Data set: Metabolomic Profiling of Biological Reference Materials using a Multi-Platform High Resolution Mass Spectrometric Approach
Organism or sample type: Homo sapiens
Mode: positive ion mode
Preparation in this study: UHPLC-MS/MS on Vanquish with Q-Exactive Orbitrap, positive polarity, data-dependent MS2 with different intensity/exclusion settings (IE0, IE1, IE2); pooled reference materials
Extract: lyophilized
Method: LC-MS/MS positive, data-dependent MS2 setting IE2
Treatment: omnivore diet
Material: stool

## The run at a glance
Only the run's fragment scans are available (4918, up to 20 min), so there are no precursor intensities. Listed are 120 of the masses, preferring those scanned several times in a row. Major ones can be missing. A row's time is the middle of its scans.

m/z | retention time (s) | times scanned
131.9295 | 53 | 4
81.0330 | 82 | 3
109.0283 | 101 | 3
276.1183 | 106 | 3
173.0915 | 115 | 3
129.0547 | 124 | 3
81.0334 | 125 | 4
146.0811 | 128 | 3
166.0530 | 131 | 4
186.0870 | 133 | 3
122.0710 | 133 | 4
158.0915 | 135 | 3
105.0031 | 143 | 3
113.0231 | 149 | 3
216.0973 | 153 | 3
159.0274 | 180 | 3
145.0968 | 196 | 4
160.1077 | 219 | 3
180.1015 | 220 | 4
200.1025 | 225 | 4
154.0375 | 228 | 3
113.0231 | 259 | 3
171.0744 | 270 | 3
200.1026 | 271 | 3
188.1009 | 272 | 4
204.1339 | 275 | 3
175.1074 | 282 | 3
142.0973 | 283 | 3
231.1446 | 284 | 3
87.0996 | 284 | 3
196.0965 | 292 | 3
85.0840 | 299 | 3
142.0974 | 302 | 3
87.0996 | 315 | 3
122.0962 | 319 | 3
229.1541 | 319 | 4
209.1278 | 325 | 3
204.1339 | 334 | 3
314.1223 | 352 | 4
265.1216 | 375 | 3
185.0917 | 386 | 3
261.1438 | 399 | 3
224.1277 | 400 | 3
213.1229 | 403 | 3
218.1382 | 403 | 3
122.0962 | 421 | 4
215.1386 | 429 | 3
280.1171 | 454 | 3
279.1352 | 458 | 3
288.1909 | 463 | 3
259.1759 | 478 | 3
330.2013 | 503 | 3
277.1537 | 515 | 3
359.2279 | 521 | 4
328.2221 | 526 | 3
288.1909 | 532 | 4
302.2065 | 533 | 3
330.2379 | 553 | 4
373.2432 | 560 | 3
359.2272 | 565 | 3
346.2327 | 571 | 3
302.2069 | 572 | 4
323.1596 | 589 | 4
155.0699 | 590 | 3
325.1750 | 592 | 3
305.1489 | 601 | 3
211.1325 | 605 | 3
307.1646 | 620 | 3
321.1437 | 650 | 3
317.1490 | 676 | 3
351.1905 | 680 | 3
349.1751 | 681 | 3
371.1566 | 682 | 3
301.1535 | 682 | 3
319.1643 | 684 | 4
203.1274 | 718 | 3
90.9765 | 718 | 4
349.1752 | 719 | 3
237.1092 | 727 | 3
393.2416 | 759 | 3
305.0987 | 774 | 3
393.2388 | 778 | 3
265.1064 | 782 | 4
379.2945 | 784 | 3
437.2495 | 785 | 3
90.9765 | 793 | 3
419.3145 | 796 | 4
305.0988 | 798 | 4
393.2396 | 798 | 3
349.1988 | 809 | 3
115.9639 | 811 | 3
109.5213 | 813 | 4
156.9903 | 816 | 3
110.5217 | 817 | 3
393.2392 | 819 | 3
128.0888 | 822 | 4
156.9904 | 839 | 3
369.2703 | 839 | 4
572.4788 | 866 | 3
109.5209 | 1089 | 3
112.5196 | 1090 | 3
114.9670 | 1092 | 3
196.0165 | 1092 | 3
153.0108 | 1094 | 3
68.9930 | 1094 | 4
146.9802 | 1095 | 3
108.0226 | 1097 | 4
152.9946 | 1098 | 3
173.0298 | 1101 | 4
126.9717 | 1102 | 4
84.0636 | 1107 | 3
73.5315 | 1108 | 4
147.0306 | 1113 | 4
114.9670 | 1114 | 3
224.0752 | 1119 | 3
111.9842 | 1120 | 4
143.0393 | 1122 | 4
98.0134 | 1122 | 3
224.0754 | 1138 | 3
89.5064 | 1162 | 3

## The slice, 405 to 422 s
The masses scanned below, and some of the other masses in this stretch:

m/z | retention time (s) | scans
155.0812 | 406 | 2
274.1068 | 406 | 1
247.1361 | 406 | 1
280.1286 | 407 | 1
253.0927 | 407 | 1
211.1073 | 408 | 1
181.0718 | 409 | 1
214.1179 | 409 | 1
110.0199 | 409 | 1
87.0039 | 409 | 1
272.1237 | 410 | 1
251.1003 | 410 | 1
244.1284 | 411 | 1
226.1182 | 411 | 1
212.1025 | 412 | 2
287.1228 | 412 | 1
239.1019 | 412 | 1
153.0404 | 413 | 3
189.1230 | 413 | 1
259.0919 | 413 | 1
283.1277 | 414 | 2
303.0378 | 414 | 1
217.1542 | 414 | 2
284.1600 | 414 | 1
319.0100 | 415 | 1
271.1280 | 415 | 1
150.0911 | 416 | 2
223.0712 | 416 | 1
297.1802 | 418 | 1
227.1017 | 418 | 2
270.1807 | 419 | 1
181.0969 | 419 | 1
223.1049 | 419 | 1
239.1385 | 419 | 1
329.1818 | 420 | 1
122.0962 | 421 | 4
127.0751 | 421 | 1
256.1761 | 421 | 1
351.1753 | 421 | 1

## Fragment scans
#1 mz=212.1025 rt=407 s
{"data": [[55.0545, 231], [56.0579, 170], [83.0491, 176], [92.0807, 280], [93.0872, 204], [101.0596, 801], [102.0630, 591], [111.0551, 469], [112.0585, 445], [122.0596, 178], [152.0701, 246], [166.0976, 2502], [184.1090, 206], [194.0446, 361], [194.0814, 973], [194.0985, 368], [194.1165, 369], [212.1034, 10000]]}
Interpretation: Ion C9H14N3O3+, likely [M+H]+ of C9H13N3O3; structure open.
Peaks:
- 55.0545: C4H7+
- 83.0491: C5H7O+
- 101.0596: C5H9O2+
- 111.0551: C5H7N2O+
- 122.0596: C7H8NO+
- 152.0701: C8H10NO2+
- 166.0976: C8H12N3O+
- 212.1034: precursor

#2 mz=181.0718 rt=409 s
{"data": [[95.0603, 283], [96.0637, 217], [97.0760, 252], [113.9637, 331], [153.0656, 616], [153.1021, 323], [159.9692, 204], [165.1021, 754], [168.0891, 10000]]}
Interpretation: Best ion formula, uncertain: C7H9N4O2+. This ion alone may not settle the call. Some main peaks are unassigned, so the spectrum may be mixed.

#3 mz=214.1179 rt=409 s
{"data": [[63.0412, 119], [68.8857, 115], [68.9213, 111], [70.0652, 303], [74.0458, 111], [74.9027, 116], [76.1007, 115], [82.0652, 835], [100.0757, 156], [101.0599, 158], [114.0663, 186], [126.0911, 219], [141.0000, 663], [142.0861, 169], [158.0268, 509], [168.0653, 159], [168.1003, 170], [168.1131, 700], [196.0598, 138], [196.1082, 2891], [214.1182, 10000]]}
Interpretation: Ion formula C9H16N3O3+; adduct and structure open.
Peaks:
- 70.0652: C4H8N+
- 82.0652: C5H8N+
- 100.0757: C5H10NO+
- 101.0599: C5H9O2+
- 114.0663: C4H8N3O+
- 126.0911: C7H12NO+
- 142.0861: C7H12NO2+
- 168.0653: C8H10NO3+
- 168.1131: C8H14N3O+
- 196.1082: C9H14N3O2+
- 214.1182: precursor

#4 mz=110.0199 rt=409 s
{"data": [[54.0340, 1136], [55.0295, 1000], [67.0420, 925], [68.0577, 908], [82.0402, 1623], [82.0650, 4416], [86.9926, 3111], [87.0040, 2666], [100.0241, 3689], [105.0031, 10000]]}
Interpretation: By mass alone: 54.0340 C3H4N+. No confident formula. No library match.

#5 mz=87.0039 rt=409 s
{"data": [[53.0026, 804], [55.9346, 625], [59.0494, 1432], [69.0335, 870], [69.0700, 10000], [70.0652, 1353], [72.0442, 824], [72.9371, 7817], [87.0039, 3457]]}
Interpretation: No confident formula. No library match.

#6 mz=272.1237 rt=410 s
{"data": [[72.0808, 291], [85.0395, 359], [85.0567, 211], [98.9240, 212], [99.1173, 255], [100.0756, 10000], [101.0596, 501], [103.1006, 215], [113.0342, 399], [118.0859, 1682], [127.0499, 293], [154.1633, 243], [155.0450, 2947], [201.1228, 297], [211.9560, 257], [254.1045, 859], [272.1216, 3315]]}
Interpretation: Ion C11H18N3O5+, likely [M+H]+ of C11H17N3O5; structure open.
Peaks:
- 100.0756: C5H10NO+
- 101.0596: C5H9O2+
- 118.0859: C5H12NO2+
- 155.0450: C6H7N2O3+
- 272.1216: precursor

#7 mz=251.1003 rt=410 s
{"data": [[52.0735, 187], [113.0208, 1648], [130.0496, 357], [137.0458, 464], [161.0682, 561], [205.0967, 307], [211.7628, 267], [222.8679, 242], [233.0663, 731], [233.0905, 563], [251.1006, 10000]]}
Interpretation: Best ion formula, uncertain: C10H16N2NaO4+. This scan alone may not settle the call.
Peaks:
- 113.0208: C3H6NaO3+
- 130.0496: C5H8NO3+
- 161.0682: C7H10N2NaO+
- 251.1006: precursor

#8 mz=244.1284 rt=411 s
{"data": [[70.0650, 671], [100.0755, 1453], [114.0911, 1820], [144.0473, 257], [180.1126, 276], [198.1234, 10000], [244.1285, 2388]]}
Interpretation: Ion formula C10H18N3O4+; adduct and structure open. Class: Carboxylic acids and derivatives.
Peaks:
- 70.0650: C4H8N+
- 100.0755: C5H10NO+
- 114.0911: C6H12NO+
- 198.1234: C9H16N3O2+
- 244.1285: precursor

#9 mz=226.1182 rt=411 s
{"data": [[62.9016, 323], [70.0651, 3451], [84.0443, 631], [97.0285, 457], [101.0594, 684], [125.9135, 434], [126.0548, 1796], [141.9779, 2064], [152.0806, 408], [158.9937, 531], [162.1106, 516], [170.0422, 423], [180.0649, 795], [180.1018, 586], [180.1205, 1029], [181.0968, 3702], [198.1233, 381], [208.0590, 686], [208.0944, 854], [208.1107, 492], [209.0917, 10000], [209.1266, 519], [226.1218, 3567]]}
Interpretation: Ion C10H16N3O3+, likely [M+H]+ of C10H15N3O3; structure open.
Peaks:
- 70.0651: C4H8N+
- 84.0443: C4H6NO+
- 97.0285: C5H5O2+
- 101.0594: C5H9O2+
- 126.0548: C6H8NO2+
- 180.0649: C9H10NO3+
- 181.0968: C9H13N2O2+
- 209.0917: C10H13N2O3+

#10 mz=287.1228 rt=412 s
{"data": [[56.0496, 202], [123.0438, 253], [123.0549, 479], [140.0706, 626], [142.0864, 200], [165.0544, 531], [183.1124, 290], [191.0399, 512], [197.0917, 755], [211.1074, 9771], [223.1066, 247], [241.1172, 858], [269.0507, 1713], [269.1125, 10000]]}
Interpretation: Ion formula C12H19N2O6+; adduct and structure open. This scan alone may not settle the call.
Peaks:
- 123.0549: C6H7N2O+
- 140.0706: C7H10NO2+
- 165.0544: C9H9O3+
- 197.0917: C9H13N2O3+
- 211.1074: C10H15N2O3+
- 241.1172: C11H17N2O4+
- 269.1125: C12H17N2O5+

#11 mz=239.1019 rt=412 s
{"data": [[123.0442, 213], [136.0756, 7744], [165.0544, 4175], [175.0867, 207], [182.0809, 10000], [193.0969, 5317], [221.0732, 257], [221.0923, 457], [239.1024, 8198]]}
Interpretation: Putatively Gly-Tyr (C11H14N2O4, [M+H]+): NCC(O)=NC(Cc1ccc(O)cc1)C(=O)O.
Peaks:
- 123.0442: C7H7O2+
- 136.0756: C8H10NO+ tyrosine immonium
- 165.0544: C9H9O3+ from *C(Cc1ccc(O)cc1)C(=O)O
- 182.0809: C9H12NO3+
- 193.0969: C10H13N2O2+
- 239.1024: precursor

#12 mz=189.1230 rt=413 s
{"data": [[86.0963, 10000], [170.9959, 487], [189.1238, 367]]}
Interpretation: Ion C8H17N2O3+, likely [M+H]+ of C8H16N2O3; structure open. Class: Carboxylic acids and derivatives.
Peaks:
- 86.0963: C5H12N+
- 189.1238: precursor
Chance of each structure for C8H16N2O3 [M+H]+:
- CCCNC(C)C(=O)NCC(=O)O (in silico), p=0.10
- Gly-Leu, CC(C)CC(NC(=O)CN)C(=O)O, p=0.06
- not listed, p=0.84

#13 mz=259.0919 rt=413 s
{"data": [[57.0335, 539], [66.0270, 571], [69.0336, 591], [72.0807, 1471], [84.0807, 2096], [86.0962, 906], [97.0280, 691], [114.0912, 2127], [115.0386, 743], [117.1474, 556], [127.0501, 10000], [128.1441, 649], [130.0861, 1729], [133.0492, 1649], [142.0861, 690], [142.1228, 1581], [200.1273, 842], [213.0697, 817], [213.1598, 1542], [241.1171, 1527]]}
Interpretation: Ion C10H15N2O6+, likely [M+H]+ of C10H14N2O6; structure open.
Peaks:
- 57.0335: C3H5O+
- 69.0336: C4H5O+
- 72.0807: C4H10N+
- 84.0807: C5H10N+
- 86.0962: C5H12N+
- 97.0280: C5H5O2+
- 114.0912: C6H12NO+
- 115.0386: C5H7O3+
- 127.0501: C5H7N2O2+
- 130.0861: C6H12NO2+
- 133.0492: C5H9O4+
- 142.0861: C7H12NO2+

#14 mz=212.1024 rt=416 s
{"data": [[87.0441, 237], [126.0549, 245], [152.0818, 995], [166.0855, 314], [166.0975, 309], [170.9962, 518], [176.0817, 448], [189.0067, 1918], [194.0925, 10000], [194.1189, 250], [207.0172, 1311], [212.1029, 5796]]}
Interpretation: Ion C9H14N3O3+, likely [M+H]+ of C9H13N3O3; structure open.
Peaks:
- 152.0818: C7H10N3O+
- 176.0817: C9H10N3O+
- 194.0925: C9H12N3O2+
- 212.1029: precursor

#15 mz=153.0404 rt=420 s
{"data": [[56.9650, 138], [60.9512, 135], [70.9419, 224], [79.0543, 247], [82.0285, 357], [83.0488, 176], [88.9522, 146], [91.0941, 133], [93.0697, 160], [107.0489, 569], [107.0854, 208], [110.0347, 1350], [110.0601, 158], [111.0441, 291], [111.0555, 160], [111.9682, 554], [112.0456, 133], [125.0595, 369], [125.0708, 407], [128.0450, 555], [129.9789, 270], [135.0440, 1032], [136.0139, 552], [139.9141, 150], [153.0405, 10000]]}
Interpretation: Ion C5H5N4O2+, likely [M+H]+ of C5H4N4O2; structure open.

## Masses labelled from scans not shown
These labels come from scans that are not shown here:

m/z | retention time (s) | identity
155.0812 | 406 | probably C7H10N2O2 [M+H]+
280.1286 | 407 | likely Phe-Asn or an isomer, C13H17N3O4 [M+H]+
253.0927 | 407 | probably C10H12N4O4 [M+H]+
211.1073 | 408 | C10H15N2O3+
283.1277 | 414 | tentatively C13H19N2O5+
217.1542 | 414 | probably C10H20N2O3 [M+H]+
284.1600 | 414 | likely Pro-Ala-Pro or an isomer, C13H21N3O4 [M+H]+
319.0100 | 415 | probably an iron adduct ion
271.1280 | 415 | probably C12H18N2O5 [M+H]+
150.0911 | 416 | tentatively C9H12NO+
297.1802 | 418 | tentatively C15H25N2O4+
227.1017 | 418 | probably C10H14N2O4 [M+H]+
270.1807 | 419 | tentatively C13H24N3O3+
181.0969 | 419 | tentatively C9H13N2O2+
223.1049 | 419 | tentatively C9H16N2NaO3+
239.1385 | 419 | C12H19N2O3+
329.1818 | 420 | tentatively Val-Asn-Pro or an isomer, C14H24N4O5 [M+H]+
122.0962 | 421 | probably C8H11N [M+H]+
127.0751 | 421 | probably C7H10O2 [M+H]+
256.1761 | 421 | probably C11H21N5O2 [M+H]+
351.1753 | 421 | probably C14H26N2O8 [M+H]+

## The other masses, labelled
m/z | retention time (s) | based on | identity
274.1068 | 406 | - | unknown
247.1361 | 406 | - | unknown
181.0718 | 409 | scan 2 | tentatively C7H9N4O2+ (the spectrum may be mixed)
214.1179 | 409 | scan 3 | C9H16N3O3+
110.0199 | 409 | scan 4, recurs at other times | unknown (perhaps background, or a peak's tail)
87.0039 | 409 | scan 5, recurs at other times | unknown (perhaps background, or a peak's tail)
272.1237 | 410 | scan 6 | probably C11H17N3O5 [M+H]+
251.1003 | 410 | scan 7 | tentatively C10H16N2NaO4+
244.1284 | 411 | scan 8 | C10H18N3O4+
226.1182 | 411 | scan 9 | probably C10H15N3O3 [M+H]+
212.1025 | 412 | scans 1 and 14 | probably C9H13N3O3 [M+H]+
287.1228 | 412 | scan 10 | probably C12H19N2O6+
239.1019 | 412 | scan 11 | putatively Gly-Tyr, C11H14N2O4 [M+H]+
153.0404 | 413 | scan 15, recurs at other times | probably C5H4N4O2 [M+H]+ (perhaps background, or a peak's tail)
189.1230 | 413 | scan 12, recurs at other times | probably C8H16N2O3 [M+H]+ (perhaps background, or a peak's tail)
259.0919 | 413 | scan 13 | probably C10H14N2O6 [M+H]+
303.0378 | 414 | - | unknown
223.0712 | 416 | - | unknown